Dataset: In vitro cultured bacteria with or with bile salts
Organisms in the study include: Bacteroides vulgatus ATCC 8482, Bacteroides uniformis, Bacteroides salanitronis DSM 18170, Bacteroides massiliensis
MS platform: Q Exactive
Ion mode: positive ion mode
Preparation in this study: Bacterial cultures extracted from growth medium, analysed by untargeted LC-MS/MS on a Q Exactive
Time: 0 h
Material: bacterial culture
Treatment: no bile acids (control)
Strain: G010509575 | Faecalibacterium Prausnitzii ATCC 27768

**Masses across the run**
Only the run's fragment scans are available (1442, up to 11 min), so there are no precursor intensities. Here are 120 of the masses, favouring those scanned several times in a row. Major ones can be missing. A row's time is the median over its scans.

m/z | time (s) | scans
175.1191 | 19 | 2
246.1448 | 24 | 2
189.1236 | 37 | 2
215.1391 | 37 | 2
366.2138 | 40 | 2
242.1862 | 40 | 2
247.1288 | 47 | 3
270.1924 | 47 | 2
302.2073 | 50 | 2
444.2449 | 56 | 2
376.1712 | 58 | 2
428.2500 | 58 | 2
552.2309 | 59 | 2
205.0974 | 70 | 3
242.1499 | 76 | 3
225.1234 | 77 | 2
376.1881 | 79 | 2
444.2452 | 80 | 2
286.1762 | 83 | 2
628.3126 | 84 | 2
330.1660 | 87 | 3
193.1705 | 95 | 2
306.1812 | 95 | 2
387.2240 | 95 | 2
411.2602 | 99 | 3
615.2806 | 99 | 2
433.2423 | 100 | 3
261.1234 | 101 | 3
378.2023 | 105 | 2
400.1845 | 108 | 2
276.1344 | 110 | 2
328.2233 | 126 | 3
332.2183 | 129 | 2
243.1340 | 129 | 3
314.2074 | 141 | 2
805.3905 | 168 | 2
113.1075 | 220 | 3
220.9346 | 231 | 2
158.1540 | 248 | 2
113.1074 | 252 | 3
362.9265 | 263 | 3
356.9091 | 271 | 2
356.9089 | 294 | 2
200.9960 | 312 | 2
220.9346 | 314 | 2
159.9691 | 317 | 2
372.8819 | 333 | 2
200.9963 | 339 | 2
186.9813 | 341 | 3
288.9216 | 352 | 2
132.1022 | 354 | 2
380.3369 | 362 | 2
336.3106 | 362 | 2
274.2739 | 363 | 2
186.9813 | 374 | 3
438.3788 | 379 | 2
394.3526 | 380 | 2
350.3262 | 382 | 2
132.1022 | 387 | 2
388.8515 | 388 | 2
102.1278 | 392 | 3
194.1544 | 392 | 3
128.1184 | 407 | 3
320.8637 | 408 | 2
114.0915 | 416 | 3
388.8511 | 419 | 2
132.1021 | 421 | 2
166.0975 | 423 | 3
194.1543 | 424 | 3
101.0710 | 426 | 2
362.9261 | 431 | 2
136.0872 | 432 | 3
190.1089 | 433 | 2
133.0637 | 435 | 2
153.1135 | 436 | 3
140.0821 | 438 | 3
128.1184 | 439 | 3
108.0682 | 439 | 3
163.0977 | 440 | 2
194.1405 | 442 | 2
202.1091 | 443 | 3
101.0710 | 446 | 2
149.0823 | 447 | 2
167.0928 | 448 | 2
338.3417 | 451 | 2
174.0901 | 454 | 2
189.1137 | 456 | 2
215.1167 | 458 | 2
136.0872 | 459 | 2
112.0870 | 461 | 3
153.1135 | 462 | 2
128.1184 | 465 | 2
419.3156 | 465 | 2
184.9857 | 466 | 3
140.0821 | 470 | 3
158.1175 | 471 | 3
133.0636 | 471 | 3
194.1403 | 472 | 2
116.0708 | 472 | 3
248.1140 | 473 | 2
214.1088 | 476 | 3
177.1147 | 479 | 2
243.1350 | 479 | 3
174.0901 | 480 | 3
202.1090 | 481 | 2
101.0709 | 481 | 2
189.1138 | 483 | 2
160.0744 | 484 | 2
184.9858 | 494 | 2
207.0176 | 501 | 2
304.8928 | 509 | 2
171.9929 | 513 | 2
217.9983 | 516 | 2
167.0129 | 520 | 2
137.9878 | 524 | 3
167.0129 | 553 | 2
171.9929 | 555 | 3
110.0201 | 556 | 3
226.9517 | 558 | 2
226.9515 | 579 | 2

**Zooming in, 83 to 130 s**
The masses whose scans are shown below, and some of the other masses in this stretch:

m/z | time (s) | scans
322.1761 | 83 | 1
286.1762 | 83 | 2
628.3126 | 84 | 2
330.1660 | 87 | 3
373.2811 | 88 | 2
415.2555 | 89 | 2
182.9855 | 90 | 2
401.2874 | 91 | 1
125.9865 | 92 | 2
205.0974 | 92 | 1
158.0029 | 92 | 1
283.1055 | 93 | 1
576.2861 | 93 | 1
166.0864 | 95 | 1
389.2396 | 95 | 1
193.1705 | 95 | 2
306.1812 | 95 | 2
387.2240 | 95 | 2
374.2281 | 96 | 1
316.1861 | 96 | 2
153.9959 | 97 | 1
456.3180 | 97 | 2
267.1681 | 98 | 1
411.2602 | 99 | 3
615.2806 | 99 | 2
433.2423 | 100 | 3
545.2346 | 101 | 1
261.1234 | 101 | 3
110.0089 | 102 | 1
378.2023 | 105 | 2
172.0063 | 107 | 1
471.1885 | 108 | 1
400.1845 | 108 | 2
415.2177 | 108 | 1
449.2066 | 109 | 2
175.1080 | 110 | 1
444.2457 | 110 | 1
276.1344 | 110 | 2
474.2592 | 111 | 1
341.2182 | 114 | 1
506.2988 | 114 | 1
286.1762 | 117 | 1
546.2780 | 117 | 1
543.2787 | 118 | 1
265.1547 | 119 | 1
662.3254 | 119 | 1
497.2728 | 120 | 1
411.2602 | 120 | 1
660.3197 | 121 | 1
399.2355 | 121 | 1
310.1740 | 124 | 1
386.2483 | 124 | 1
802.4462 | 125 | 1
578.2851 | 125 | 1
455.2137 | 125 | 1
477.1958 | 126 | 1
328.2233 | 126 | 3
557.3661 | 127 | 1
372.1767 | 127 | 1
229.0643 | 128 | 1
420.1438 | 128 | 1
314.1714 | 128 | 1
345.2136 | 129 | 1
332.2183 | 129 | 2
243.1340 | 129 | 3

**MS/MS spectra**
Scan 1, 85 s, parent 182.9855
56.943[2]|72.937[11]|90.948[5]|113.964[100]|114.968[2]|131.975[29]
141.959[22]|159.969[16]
Reads as inorganic or metal-containing ion. Estimated probability 0.80.

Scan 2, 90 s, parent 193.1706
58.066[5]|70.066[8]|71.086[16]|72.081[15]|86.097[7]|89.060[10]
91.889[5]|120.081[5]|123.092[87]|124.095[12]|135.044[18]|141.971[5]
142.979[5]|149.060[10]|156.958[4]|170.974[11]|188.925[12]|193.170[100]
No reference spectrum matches. Formula: undetermined. By mass alone: 123.092 C7H11N2+, 120.081 C8H10N+, 86.097 C5H12N+, 72.081 C4H10N+, 71.086 C5H11+, 70.066 C4H8N+, 58.066 C3H8N+.

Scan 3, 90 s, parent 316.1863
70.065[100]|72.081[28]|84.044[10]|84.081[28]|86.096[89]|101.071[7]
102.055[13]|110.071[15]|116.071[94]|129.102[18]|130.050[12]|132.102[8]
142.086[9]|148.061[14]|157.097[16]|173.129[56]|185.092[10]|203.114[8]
C14H26N3O5+; most likely C14H25N3O5 as [M+H]+. No structure assigned. Estimated probability 0.94. Likely class: Carboxylic acids and derivatives.
Peak assignments:
m/z 70.065 C4H8N+
m/z 72.081 C4H10N+
m/z 84.044 C4H6NO+
m/z 84.081 C5H10N+
m/z 86.096 C5H12N+
m/z 101.071 C4H9N2O+
m/z 102.055 C4H8NO2+
m/z 110.071 C5H8N3+
m/z 116.071 C5H10NO2+
m/z 129.102 C6H13N2O+
m/z 130.050 C5H8NO3+
m/z 132.102 C6H14NO2+
m/z 142.086 C7H12NO2+
m/z 148.061 C5H10NO4+
m/z 157.097 C7H13N2O2+
m/z 173.129 C8H17N2O2+
m/z 185.092 C8H13N2O3+
Structure candidates for C14H25N3O5 [M+H]+, most likely first:
Ser-Ile-Pro, CCC(C)C(NC(=O)C(N)CO)C(=O)N1CCCC1C(=O)O (17%)
Ser-Leu-Pro, CC(C)CC(NC(=O)C(N)CO)C(=O)N1CCCC1C(=O)O (5%)
Ile-Ser-Pro, CCC(C)C(N)C(=O)NC(CO)C(=O)N1CCCC1C(=O)O (5%)
not listed (73%)

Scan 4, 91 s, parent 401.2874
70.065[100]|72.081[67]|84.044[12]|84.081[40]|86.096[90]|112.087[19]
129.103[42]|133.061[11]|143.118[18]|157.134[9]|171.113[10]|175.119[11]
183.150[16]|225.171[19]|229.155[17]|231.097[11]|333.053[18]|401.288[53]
C18H37N6O4+; most likely C18H36N6O4 as [M+H]+. No structure assigned. Estimated probability 0.94. Likely class: Polypeptides.
Peak assignments:
m/z 70.065 C4H8N+
m/z 72.081 C4H10N+
m/z 84.044 C4H6NO+
m/z 84.081 C5H10N+
m/z 86.096 C5H12N+
m/z 112.087 C5H10N3+
m/z 129.103 C6H13N2O+
m/z 133.061 C4H9N2O3+
m/z 143.118 C7H15N2O+
m/z 157.134 C8H17N2O+
m/z 171.113 C8H15N2O2+
m/z 175.119 C6H15N4O2+
m/z 183.150 C10H19N2O+
m/z 225.171 C11H21N4O+
m/z 229.155 C11H21N2O3+
m/z 231.097 C7H13N5O4+•
m/z 401.288 precursor
Structure candidates for C18H36N6O4 [M+H]+, most likely first:
Arg-Ile-Ile, CCC(C)C(NC(=O)C(NC(=O)C(N)CCCN=C(N)N)C(C)CC)C(=O)O (8%)
Arg-Ile-Leu, CCC(C)C(NC(=O)C(N)CCCN=C(N)N)C(=O)NC(CC(C)C)C(=O)O (4%)
Arg-Leu-Ile, CCC(C)C(NC(=O)C(CC(C)C)NC(=O)C(N)CCCN=C(N)N)C(=O)O (4%)
not listed (84%)

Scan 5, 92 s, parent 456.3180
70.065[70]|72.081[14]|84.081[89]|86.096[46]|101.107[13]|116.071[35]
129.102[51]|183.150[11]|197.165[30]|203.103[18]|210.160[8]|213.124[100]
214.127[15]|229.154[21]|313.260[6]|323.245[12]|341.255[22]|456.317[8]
C22H42N5O5+; most likely C22H41N5O5 as [M+H]+. No structure assigned. Estimated probability 0.99.
Peak assignments:
m/z 70.065 C4H8N+
m/z 72.081 C4H10N+
m/z 84.081 C5H10N+
m/z 86.096 C5H12N+
m/z 101.107 C5H13N2+
m/z 116.071 C5H10NO2+
m/z 129.102 C6H13N2O+
m/z 183.150 C10H19N2O+
m/z 197.165 C11H21N2O+
m/z 203.103 C8H15N2O4+
m/z 210.160 C11H20N3O+
m/z 213.124 C10H17N2O3+
m/z 229.154 C11H21N2O3+
m/z 313.260 C16H33N4O2+
m/z 323.245 C17H31N4O2+
m/z 341.255 C17H33N4O3+
m/z 456.317 precursor

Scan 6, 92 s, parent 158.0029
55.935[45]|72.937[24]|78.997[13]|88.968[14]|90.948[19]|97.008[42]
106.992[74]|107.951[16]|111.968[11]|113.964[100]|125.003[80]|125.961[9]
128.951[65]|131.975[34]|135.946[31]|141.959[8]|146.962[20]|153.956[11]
Reads as inorganic or metal-containing ion. A better scan would help confirm this. Estimated probability 0.78.

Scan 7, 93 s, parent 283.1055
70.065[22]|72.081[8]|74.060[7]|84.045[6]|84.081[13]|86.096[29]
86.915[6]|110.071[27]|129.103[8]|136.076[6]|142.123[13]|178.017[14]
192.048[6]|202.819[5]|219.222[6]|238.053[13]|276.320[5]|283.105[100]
Ion formula C14H16N2NaO3+; adduct and structure open. Another ion of the same compound would help confirm this.

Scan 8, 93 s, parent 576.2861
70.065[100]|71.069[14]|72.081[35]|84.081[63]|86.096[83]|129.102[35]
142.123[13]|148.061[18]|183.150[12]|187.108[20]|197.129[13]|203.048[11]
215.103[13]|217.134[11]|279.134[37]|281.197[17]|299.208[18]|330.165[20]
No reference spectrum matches. Formula: undetermined. By mass alone: 148.061 C5H10NO4+, 142.123 C8H16NO+, 129.102 C6H13N2O+, 86.096 C5H12N+, 84.081 C5H10N+, 72.081 C4H10N+, 70.065 C4H8N+.

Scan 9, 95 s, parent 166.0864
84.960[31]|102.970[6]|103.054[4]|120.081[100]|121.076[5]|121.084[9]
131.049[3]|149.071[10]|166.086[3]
Likely Phenylalanine, NC(Cc1ccccc1)C(=O)O (C9H11NO2, [M+H]+). Estimated probability 0.89. Likely class: Carboxylic acids and derivatives.
Peak assignments:
m/z 103.054 C8H7+ (CH5NO2 lost)
m/z 120.081 C8H10N+ phenylalanine immonium
m/z 166.086 precursor
Structure candidates for C9H11NO2 [M+H]+, most likely first:
Phenylalanine, NC(Cc1ccccc1)C(=O)O (89%)
not listed (11%)

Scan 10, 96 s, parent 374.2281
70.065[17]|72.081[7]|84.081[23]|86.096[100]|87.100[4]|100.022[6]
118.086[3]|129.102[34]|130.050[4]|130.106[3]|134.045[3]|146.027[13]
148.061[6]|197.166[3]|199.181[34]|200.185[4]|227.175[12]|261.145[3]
[M+H]+ of C17H31N3O6; a weak lead is Ile-Ile-Glu, CCC(C)C(N)C(=O)NC(C(=O)NC(CCC(=O)O)C(=O)O)C(C)CC or something close to it. Estimated probability 0.51.
Peak assignments:
m/z 70.065 C4H8N+
m/z 72.081 C4H10N+
m/z 84.081 C5H10N+
m/z 86.096 C5H12N+
m/z 129.102 C6H13N2O+
m/z 148.061 C5H10NO4+
m/z 199.181 C11H23N2O+
m/z 227.175 C12H23N2O2+
Structure candidates for C17H31N3O6 [M+H]+, most likely first:
Ile-Ile-Glu, CCC(C)C(N)C(=O)NC(C(=O)NC(CCC(=O)O)C(=O)O)C(C)CC (16%)
Leu-Leu-Glu, CC(C)CC(N)C(=O)NC(CC(C)C)C(=O)NC(CCC(=O)O)C(=O)O (10%)
Ile-Leu-Glu, CCC(C)C(N)C(=O)NC(CC(C)C)C(=O)NC(CCC(=O)O)C(=O)O (7%)
Leu-Ile-Glu, CCC(C)C(NC(=O)C(N)CC(C)C)C(=O)NC(CCC(=O)O)C(=O)O (5%)
not listed (62%)

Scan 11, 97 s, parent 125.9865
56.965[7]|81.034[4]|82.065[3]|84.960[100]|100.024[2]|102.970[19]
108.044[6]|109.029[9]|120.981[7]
Likely calcium adduct ion: CaC3H4NO2+. Estimated probability 0.65.

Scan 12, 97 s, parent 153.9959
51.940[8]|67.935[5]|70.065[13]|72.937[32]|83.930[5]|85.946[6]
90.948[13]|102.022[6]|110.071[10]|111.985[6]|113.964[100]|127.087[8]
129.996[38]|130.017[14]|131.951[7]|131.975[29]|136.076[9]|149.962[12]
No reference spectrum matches. Formula: undetermined.

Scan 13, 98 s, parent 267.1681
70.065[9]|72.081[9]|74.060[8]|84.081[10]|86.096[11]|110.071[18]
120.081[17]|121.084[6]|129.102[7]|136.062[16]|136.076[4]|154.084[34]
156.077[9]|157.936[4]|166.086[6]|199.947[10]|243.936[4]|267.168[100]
C12H24N2NaO3+; most likely C12H24N2O3 as [M+Na]+. No structure assigned. Estimated probability 0.92. Likely class: Carboxylic acids and derivatives.
Peak assignments:
m/z 70.065 C4H8N+
m/z 72.081 C4H10N+
m/z 74.060 C3H8NO+
m/z 84.081 C5H10N+
m/z 86.096 C5H12N+
m/z 120.081 C8H10N+
m/z 129.102 C6H13N2O+
m/z 136.076 C8H10NO+
m/z 154.084 C6H13NNaO2+
m/z 166.086 C9H12NO2+
m/z 267.168 precursor
Structure candidates for C12H24N2O3 [M+Na]+, most likely first:
Isoleucylisoleucine, CCC(C)C(N)C(=O)NC(C(=O)O)C(C)CC (6%)
H-Ile-Leu-OH, CCC(C)C(N)C(=O)NC(CC(C)C)C(=O)O (4%)
Leucylleucine, CC(C)CC(N)C(=O)NC(CC(C)C)C(=O)O (4%)
not listed (86%)

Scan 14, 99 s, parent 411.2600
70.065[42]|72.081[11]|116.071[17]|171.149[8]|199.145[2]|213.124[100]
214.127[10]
Likely CC(C)C(N)C(=O)NC(C(=O)N1CCCC1C(=O)N1CCCC1C(=O)O)C(C)C or a close isomer (C20H34N4O5, [M+H]+). Estimated probability 0.76. Likely class: Polypeptides.
Peak assignments:
m/z 70.065 C4H8N+
m/z 72.081 C4H10N+
m/z 116.071 C5H10NO2+
m/z 171.149 C9H19N2O+
m/z 213.124 C10H17N2O3+

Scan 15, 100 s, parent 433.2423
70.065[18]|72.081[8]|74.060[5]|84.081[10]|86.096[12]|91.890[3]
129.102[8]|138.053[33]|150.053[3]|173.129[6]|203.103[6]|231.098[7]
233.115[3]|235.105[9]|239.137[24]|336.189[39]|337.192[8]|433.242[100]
Comes out with scan 14, and together they fit one molecule, C20H34N4O5, as [M+H]+ there and [M+Na]+ here. That would make the ion C20H34N4NaO5+.
Peak assignments:
m/z 70.065 C4H8N+
m/z 72.081 C4H10N+
m/z 74.060 C3H8NO+
m/z 84.081 C5H10N+
m/z 86.096 C5H12N+
m/z 129.102 C6H13N2O+
m/z 138.053 C5H9NNaO2+
m/z 150.053 C6H9NNaO2+
m/z 173.129 C8H17N2O2+
m/z 203.103 C8H15N2O4+
m/z 231.098 C9H15N2O5+
m/z 233.115 C12H18NaO3+
m/z 235.105 C10H16N2NaO3+
m/z 239.137 C10H20N2NaO3+
m/z 336.189 C15H27N3NaO4+ (C5H7NO lost)
m/z 433.242 precursor
Structure candidates for C20H34N4O5 [M+Na]+, most likely first:
CC(C)C(N)C(=O)NC(C(=O)N1CCCC1C(=O)N1CCCC1C(=O)O)C(C)C (34%)
not listed (66%)

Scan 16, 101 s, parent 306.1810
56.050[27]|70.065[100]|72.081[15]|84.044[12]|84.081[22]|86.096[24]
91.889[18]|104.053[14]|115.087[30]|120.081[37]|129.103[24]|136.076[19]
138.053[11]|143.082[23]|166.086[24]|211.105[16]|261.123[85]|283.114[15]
Ion formula probably C16H24N3O3+. Another ion of the same compound would help confirm this. Estimated probability 0.65.
Peak assignments:
m/z 56.050 C3H6N+
m/z 70.065 C4H8N+
m/z 72.081 C4H10N+
m/z 84.044 C4H6NO+
m/z 84.081 C5H10N+
m/z 86.096 C5H12N+
m/z 115.087 C5H11N2O+
m/z 120.081 C8H10N+
m/z 129.103 C6H13N2O+
m/z 136.076 C8H10NO+
m/z 143.082 C6H11N2O2+
m/z 166.086 C9H12NO2+
m/z 261.123 C14H17N2O3+ (C2H7N lost)

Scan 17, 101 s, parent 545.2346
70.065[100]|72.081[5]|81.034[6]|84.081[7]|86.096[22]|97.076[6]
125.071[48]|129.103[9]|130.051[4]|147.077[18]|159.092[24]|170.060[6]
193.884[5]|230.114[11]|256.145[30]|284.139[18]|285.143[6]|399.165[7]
C25H33N6O8+; most likely C25H32N6O8 as [M+H]+. No structure assigned. Estimated probability 0.97. Likely class: Polypeptides.
Peak assignments:
m/z 70.065 C4H8N+
m/z 72.081 C4H10N+
m/z 81.034 C5H5O+
m/z 84.081 C5H10N+
m/z 86.096 C5H12N+
m/z 97.076 C5H9N2+
m/z 125.071 C6H9N2O+
m/z 129.103 C6H13N2O+
m/z 130.051 C5H8NO3+
m/z 147.077 C5H11N2O3+
m/z 159.092 C10H11N2+
m/z 170.060 C11H8NO+
m/z 230.114 C9H16N3O4+
m/z 256.145 C15H18N3O+
m/z 284.139 C16H18N3O2+
m/z 399.165 C20H23N4O5+
Structure candidates for C25H32N6O8 [M+H]+, most likely first:
NC(=O)CCC(NC(=O)C(CC(=O)O)NC(=O)C(Cc1c[nH]c2ccccc12)NC(=O)C1CCCN1)C(=O)O (in silico) (22%)
not listed (78%)

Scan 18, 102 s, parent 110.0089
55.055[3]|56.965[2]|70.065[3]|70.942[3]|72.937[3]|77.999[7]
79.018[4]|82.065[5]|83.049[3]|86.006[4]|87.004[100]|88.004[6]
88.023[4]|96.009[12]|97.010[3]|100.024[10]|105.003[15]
Likely magnesium adduct ion: MgC3H4NO2+. Estimated probability 0.94.

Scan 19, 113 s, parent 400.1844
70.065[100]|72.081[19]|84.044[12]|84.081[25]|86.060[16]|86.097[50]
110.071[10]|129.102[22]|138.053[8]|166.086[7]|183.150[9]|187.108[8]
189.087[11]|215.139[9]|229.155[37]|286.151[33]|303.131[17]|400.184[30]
C19H27N3NaO5+; most likely C19H27N3O5 as [M+Na]+. No structure assigned. Estimated probability 0.93. Likely class: Carboxylic acids and derivatives.
Peak assignments:
m/z 70.065 C4H8N+
m/z 72.081 C4H10N+
m/z 84.044 C4H6NO+
m/z 84.081 C5H10N+
m/z 86.060 C4H8NO+
m/z 86.097 C5H12N+
m/z 110.071 C5H8N3+
m/z 129.102 C6H13N2O+
m/z 138.053 C5H9NNaO2+
m/z 166.086 C9H12NO2+
m/z 183.150 C10H19N2O+
m/z 187.108 C8H15N2O3+
m/z 189.087 C7H13N2O4+
m/z 215.139 C10H19N2O3+
m/z 229.155 C11H21N2O3+
m/z 303.131 C14H20N2NaO4+ (C5H7NO lost)
m/z 400.184 precursor

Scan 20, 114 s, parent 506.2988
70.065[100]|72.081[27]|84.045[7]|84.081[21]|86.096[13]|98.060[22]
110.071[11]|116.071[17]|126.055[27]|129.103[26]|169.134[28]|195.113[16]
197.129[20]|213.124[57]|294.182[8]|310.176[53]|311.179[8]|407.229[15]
C25H40N5O6+; most likely C25H39N5O6 as [M+H]+. No structure assigned. Estimated probability 0.97. Likely class: Polypeptides.
Peak assignments:
m/z 70.065 C4H8N+
m/z 72.081 C4H10N+
m/z 84.045 C4H6NO+
m/z 84.081 C5H10N+
m/z 86.096 C5H12N+
m/z 98.060 C5H8NO+
m/z 110.071 C5H8N3+
m/z 116.071 C5H10NO2+
m/z 126.055 C6H8NO2+
m/z 129.103 C6H13N2O+
m/z 169.134 C9H17N2O+
m/z 195.113 C10H15N2O2+
m/z 197.129 C10H17N2O2+
m/z 213.124 C10H17N2O3+
m/z 294.182 C15H24N3O3+
m/z 310.176 C15H24N3O4+
m/z 407.229 C20H31N4O5+ (C5H9NO lost)
Structure candidates for C25H39N5O6 [M+H]+, most likely first:
CC(C)C(N)C(=O)N1CCCC1C(=O)N1CCCC1C(=O)N1CCCC1C(=O)N1CCCC1C(=O)O (in silico) (20%)
CC(C)C(NC(=O)C1CCCN1)C(=O)N1CCCC1C(=O)N1CCCC1C(=O)N1CCCC1C(=O)O (in silico) (3%)
not listed (77%)

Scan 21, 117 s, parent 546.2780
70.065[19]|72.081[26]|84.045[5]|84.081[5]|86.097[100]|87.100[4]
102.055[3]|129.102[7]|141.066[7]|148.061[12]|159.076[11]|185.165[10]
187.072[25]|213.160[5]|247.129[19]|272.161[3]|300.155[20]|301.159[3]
C23H40N5O10+; most likely C23H39N5O10 as [M+H]+. No structure assigned. Estimated probability 0.97. Likely class: Carboxylic acids and derivatives.
Peak assignments:
m/z 70.065 C4H8N+
m/z 72.081 C4H10N+
m/z 84.045 C4H6NO+
m/z 84.081 C5H10N+
m/z 86.097 C5H12N+
m/z 129.102 C6H13N2O+
m/z 141.066 C6H9N2O2+
m/z 148.061 C5H10NO4+
m/z 159.076 C6H11N2O3+
m/z 185.165 C10H21N2O+
m/z 187.072 C7H11N2O4+
m/z 213.160 C11H21N2O2+
m/z 247.129 C10H19N2O5+
m/z 300.155 C13H22N3O5+
Structure candidates for C23H39N5O10 [M+H]+, most likely first:
CCC(C)C(NC(=O)C(CCC(=O)O)NC(=O)CN)C(=O)NC(C(=O)NC(CCC(=O)O)C(=O)O)C(C)C (in silico) (13%)
not listed (87%)

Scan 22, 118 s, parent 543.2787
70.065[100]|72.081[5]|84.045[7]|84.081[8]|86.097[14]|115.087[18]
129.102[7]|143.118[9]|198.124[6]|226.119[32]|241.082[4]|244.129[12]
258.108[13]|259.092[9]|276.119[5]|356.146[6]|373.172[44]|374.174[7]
C23H39N6O9+; most likely C23H38N6O9 as [M+H]+. No structure assigned. Estimated probability 0.99.
Peak assignments:
m/z 70.065 C4H8N+
m/z 72.081 C4H10N+
m/z 84.045 C4H6NO+
m/z 84.081 C5H10N+
m/z 86.097 C5H12N+
m/z 115.087 C5H11N2O+
m/z 129.102 C6H13N2O+
m/z 143.118 C7H15N2O+
m/z 198.124 C9H16N3O2+
m/z 226.119 C10H16N3O3+
m/z 241.082 C10H13N2O5+
m/z 244.129 C10H18N3O4+
m/z 258.108 C10H16N3O5+
m/z 259.092 C10H15N2O6+
m/z 276.119 C10H18N3O6+
m/z 356.146 C15H22N3O7+
m/z 373.172 C15H25N4O7+
Structure candidates for C23H38N6O9 [M+H]+, most likely first:
CCC(C)C(NC(=O)CN)C(=O)N1CCCC1C(=O)NC(CCC(N)=O)C(=O)NC(CCC(=O)O)C(=O)O (in silico) (10%)
CC(C)CC(NC(=O)CN)C(=O)N1CCCC1C(=O)NC(CCC(N)=O)C(=O)NC(CCC(=O)O)C(=O)O (in silico) (7%)
not listed (83%)

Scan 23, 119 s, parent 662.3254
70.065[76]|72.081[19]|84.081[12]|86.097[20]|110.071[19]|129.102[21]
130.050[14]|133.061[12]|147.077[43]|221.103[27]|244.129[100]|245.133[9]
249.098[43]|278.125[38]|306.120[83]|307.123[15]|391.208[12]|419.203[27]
C29H44N9O9+; most likely C29H43N9O9 as [M+H]+. No structure assigned. Estimated probability 0.92. Likely class: Polypeptides.
Peak assignments:
m/z 70.065 C4H8N+
m/z 72.081 C4H10N+
m/z 84.081 C5H10N+
m/z 86.097 C5H12N+
m/z 110.071 C5H8N3+
m/z 129.102 C6H13N2O+
m/z 130.050 C5H8NO3+
m/z 133.061 C4H9N2O3+
m/z 147.077 C5H11N2O3+
m/z 221.103 C10H13N4O2+
m/z 244.129 C10H18N3O4+
m/z 249.098 C11H13N4O3+
Structure candidates for C29H43N9O9 [M+H]+, most likely first:
CCC(C)C(NC(=O)CNC(=O)C(Cc1cnc[nH]1)NC(=O)C1CCC(=O)N1)C(=O)N1CCCC1C(=O)NC(CCC(N)=O)C(=O)O (in silico) (8%)
CC(C)CC(NC(=O)CNC(=O)C(Cc1cnc[nH]1)NC(=O)C1CCC(=O)N1)C(=O)N1CCCC1C(=O)NC(CCC(N)=O)C(=O)O (in silico) (3%)
not listed (89%)

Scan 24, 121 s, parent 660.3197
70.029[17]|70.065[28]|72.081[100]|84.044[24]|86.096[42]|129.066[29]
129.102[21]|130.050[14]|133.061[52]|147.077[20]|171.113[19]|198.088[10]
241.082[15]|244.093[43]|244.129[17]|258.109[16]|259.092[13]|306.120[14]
C27H46N7O12+; most likely C27H45N7O12 as [M+H]+. No structure assigned. Estimated probability 0.95.
Peak assignments:
m/z 70.029 C3H4NO+
m/z 70.065 C4H8N+
m/z 72.081 C4H10N+
m/z 84.044 C4H6NO+
m/z 86.096 C5H12N+
m/z 129.066 C5H9N2O2+
m/z 129.102 C6H13N2O+
m/z 130.050 C5H8NO3+
m/z 133.061 C4H9N2O3+
m/z 147.077 C5H11N2O3+
m/z 171.113 C8H15N2O2+
m/z 198.088 C8H12N3O3+
m/z 241.082 C10H13N2O5+
m/z 244.093 C9H14N3O5+
m/z 244.129 C10H18N3O4+
m/z 258.109 C10H16N3O5+
m/z 259.092 C10H15N2O6+

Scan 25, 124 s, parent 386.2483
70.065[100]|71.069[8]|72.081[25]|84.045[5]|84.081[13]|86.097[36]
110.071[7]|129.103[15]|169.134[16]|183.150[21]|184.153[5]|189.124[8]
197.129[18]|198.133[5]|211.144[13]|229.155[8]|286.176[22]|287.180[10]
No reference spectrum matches. Formula candidates: C27H32NO+ 0.29. By mass alone: 169.134 C9H17N2O+, 129.103 C6H13N2O+, 110.071 C5H8N3+, 86.097 C5H12N+, 84.081 C5H10N+, 72.081 C4H10N+, 70.065 C4H8N+.

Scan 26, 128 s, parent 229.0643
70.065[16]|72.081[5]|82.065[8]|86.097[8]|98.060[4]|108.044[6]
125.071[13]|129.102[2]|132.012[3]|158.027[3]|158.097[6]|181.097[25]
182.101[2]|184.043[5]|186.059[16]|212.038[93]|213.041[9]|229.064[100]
Ion formula C9H13N2O3S+; adduct and structure open. Estimated probability 0.99. Likely class: Carboxylic acids and derivatives.
Peak assignments:
m/z 70.065 C4H8N+
m/z 72.081 C4H10N+
m/z 82.065 C5H8N+
m/z 98.060 C5H8NO+
m/z 108.044 C6H6NO+
m/z 125.071 C6H9N2O+
m/z 181.097 C9H13N2O2+ (OS lost)
m/z 184.043 C8H10NO2S+ (CH3NO lost)
m/z 186.059 C8H12NO2S+ (HNCO lost)
m/z 212.038 C9H10NO3S+ (NH3 lost)
m/z 229.064 precursor

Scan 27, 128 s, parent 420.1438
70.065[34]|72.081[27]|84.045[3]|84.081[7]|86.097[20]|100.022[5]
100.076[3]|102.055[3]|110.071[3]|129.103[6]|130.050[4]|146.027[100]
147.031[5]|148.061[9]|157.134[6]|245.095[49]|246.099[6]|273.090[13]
C16H26N3O8S+; most likely C16H25N3O8S as [M+H]+. No structure assigned. Estimated probability 0.93. Likely class: Carboxylic acids and derivatives.
Peak assignments:
m/z 70.065 C4H8N+
m/z 72.081 C4H10N+
m/z 84.081 C5H10N+
m/z 86.097 C5H12N+
m/z 100.022 C4H6NS+
m/z 129.103 C6H13N2O+
m/z 146.027 C5H8NO2S+
m/z 148.061 C5H10NO4+
m/z 157.134 C8H17N2O+
m/z 245.095 C10H17N2O3S+
m/z 273.090 C11H17N2O4S+

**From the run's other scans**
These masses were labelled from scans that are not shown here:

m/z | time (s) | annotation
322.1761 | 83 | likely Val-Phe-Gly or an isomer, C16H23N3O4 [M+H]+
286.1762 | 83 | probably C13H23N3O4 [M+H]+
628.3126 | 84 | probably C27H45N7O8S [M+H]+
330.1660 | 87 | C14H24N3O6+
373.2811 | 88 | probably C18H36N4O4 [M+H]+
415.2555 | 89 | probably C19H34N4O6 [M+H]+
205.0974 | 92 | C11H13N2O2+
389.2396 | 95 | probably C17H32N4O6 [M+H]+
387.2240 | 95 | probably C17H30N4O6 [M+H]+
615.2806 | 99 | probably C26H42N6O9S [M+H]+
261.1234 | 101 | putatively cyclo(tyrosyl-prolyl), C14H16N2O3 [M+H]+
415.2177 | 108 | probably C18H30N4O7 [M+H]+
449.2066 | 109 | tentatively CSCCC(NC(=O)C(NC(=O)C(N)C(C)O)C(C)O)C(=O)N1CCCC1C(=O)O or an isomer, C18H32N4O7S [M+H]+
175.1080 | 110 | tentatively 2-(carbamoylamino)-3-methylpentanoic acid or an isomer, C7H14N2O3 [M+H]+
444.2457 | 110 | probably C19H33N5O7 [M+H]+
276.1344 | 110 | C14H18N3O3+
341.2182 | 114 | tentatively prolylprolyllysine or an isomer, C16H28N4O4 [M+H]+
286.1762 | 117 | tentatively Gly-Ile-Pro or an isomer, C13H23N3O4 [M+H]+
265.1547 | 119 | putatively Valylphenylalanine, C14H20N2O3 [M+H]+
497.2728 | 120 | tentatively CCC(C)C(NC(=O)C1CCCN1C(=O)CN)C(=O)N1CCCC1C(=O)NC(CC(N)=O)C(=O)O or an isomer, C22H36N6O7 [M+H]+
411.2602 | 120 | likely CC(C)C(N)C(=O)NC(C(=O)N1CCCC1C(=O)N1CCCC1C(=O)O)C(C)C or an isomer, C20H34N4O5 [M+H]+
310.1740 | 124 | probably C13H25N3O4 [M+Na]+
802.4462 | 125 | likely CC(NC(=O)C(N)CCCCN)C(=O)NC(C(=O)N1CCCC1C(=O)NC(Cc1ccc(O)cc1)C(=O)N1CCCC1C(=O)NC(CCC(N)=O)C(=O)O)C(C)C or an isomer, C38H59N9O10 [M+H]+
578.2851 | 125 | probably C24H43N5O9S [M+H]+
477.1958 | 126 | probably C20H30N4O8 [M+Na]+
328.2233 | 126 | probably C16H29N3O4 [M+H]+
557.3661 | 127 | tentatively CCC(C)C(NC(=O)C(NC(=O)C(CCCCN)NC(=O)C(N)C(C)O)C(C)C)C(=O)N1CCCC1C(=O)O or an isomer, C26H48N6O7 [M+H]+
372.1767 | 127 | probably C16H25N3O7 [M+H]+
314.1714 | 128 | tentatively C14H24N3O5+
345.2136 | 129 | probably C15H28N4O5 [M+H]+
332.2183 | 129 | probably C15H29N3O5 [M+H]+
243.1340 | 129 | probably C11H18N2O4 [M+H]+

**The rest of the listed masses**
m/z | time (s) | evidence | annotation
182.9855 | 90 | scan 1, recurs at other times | probably an inorganic or metal-containing ion (perhaps background, or a peak's tail)
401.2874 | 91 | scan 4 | probably C18H36N6O4 [M+H]+
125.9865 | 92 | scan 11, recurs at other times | probably a calcium adduct ion (perhaps background, or a peak's tail)
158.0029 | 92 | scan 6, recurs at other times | probably an inorganic or metal-containing ion (perhaps background, or a peak's tail)
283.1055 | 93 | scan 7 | probably C14H16N2NaO3+
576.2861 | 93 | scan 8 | unlabelled
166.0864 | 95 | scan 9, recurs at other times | likely Phenylalanine, C9H11NO2 [M+H]+ (perhaps background, or a peak's tail)
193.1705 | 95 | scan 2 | unlabelled
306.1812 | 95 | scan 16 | tentatively C16H24N3O3+
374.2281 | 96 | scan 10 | tentatively Ile-Ile-Glu or an isomer, C17H31N3O6 [M+H]+
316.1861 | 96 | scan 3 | probably C14H25N3O5 [M+H]+
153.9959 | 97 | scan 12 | unlabelled
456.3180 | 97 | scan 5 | probably C22H41N5O5 [M+H]+
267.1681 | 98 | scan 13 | probably C12H24N2O3 [M+Na]+
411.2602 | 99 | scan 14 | likely CC(C)C(N)C(=O)NC(C(=O)N1CCCC1C(=O)N1CCCC1C(=O)O)C(C)C or an isomer, C20H34N4O5 [M+H]+
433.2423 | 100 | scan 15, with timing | probably [M+Na]+ of the molecule that gives 411.2602 (C20H34N4O5)
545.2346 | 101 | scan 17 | probably C25H32N6O8 [M+H]+
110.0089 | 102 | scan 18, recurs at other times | probably a magnesium adduct ion (perhaps background, or a peak's tail)
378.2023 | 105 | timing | probably [M+H]+ of the molecule that gives 400.1845 (C19H27N3O5)
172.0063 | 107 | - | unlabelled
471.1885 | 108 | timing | probably [M+Na]+ of the molecule that gives 449.2066 (C18H32N4O7S)
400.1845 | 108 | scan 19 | probably C19H27N3O5 [M+Na]+
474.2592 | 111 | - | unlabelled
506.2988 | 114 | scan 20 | probably C25H39N5O6 [M+H]+
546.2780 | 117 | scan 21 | probably C23H39N5O10 [M+H]+
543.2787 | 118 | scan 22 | probably C23H38N6O9 [M+H]+
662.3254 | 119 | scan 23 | probably C29H43N9O9 [M+H]+
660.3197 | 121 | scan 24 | probably C27H45N7O12 [M+H]+
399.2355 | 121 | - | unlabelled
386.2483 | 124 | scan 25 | unlabelled
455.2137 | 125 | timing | probably [M+H]+ of the molecule that gives 477.1958 (C20H30N4O8)
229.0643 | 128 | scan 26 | C9H13N2O3S+
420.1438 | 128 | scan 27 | probably C16H25N3O8S [M+H]+

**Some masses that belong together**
- At 99 s, 2 masses probably come from one molecule, likely CC(C)C(N)C(=O)NC(C(=O)N1CCCC1C(=O)N1CCCC1C(=O)O)C(C)C or an isomer (C20H34N4O5): 411.2602 [M+H]+ and 433.2423 [M+Na]+.
- At 108 s, 2 masses probably come from one molecule, C19H27N3O5: 400.1845 [M+Na]+ and 378.2023 [M+H]+.
- At 109 s, 2 masses probably come from one molecule, tentatively CSCCC(NC(=O)C(NC(=O)C(N)C(C)O)C(C)O)C(=O)N1CCCC1C(=O)O or an isomer (C18H32N4O7S): 449.2066 [M+H]+ and 471.1885 [M+Na]+.
- At 126 s, 2 masses probably come from one molecule, C20H30N4O8: 477.1958 [M+Na]+ and 455.2137 [M+H]+.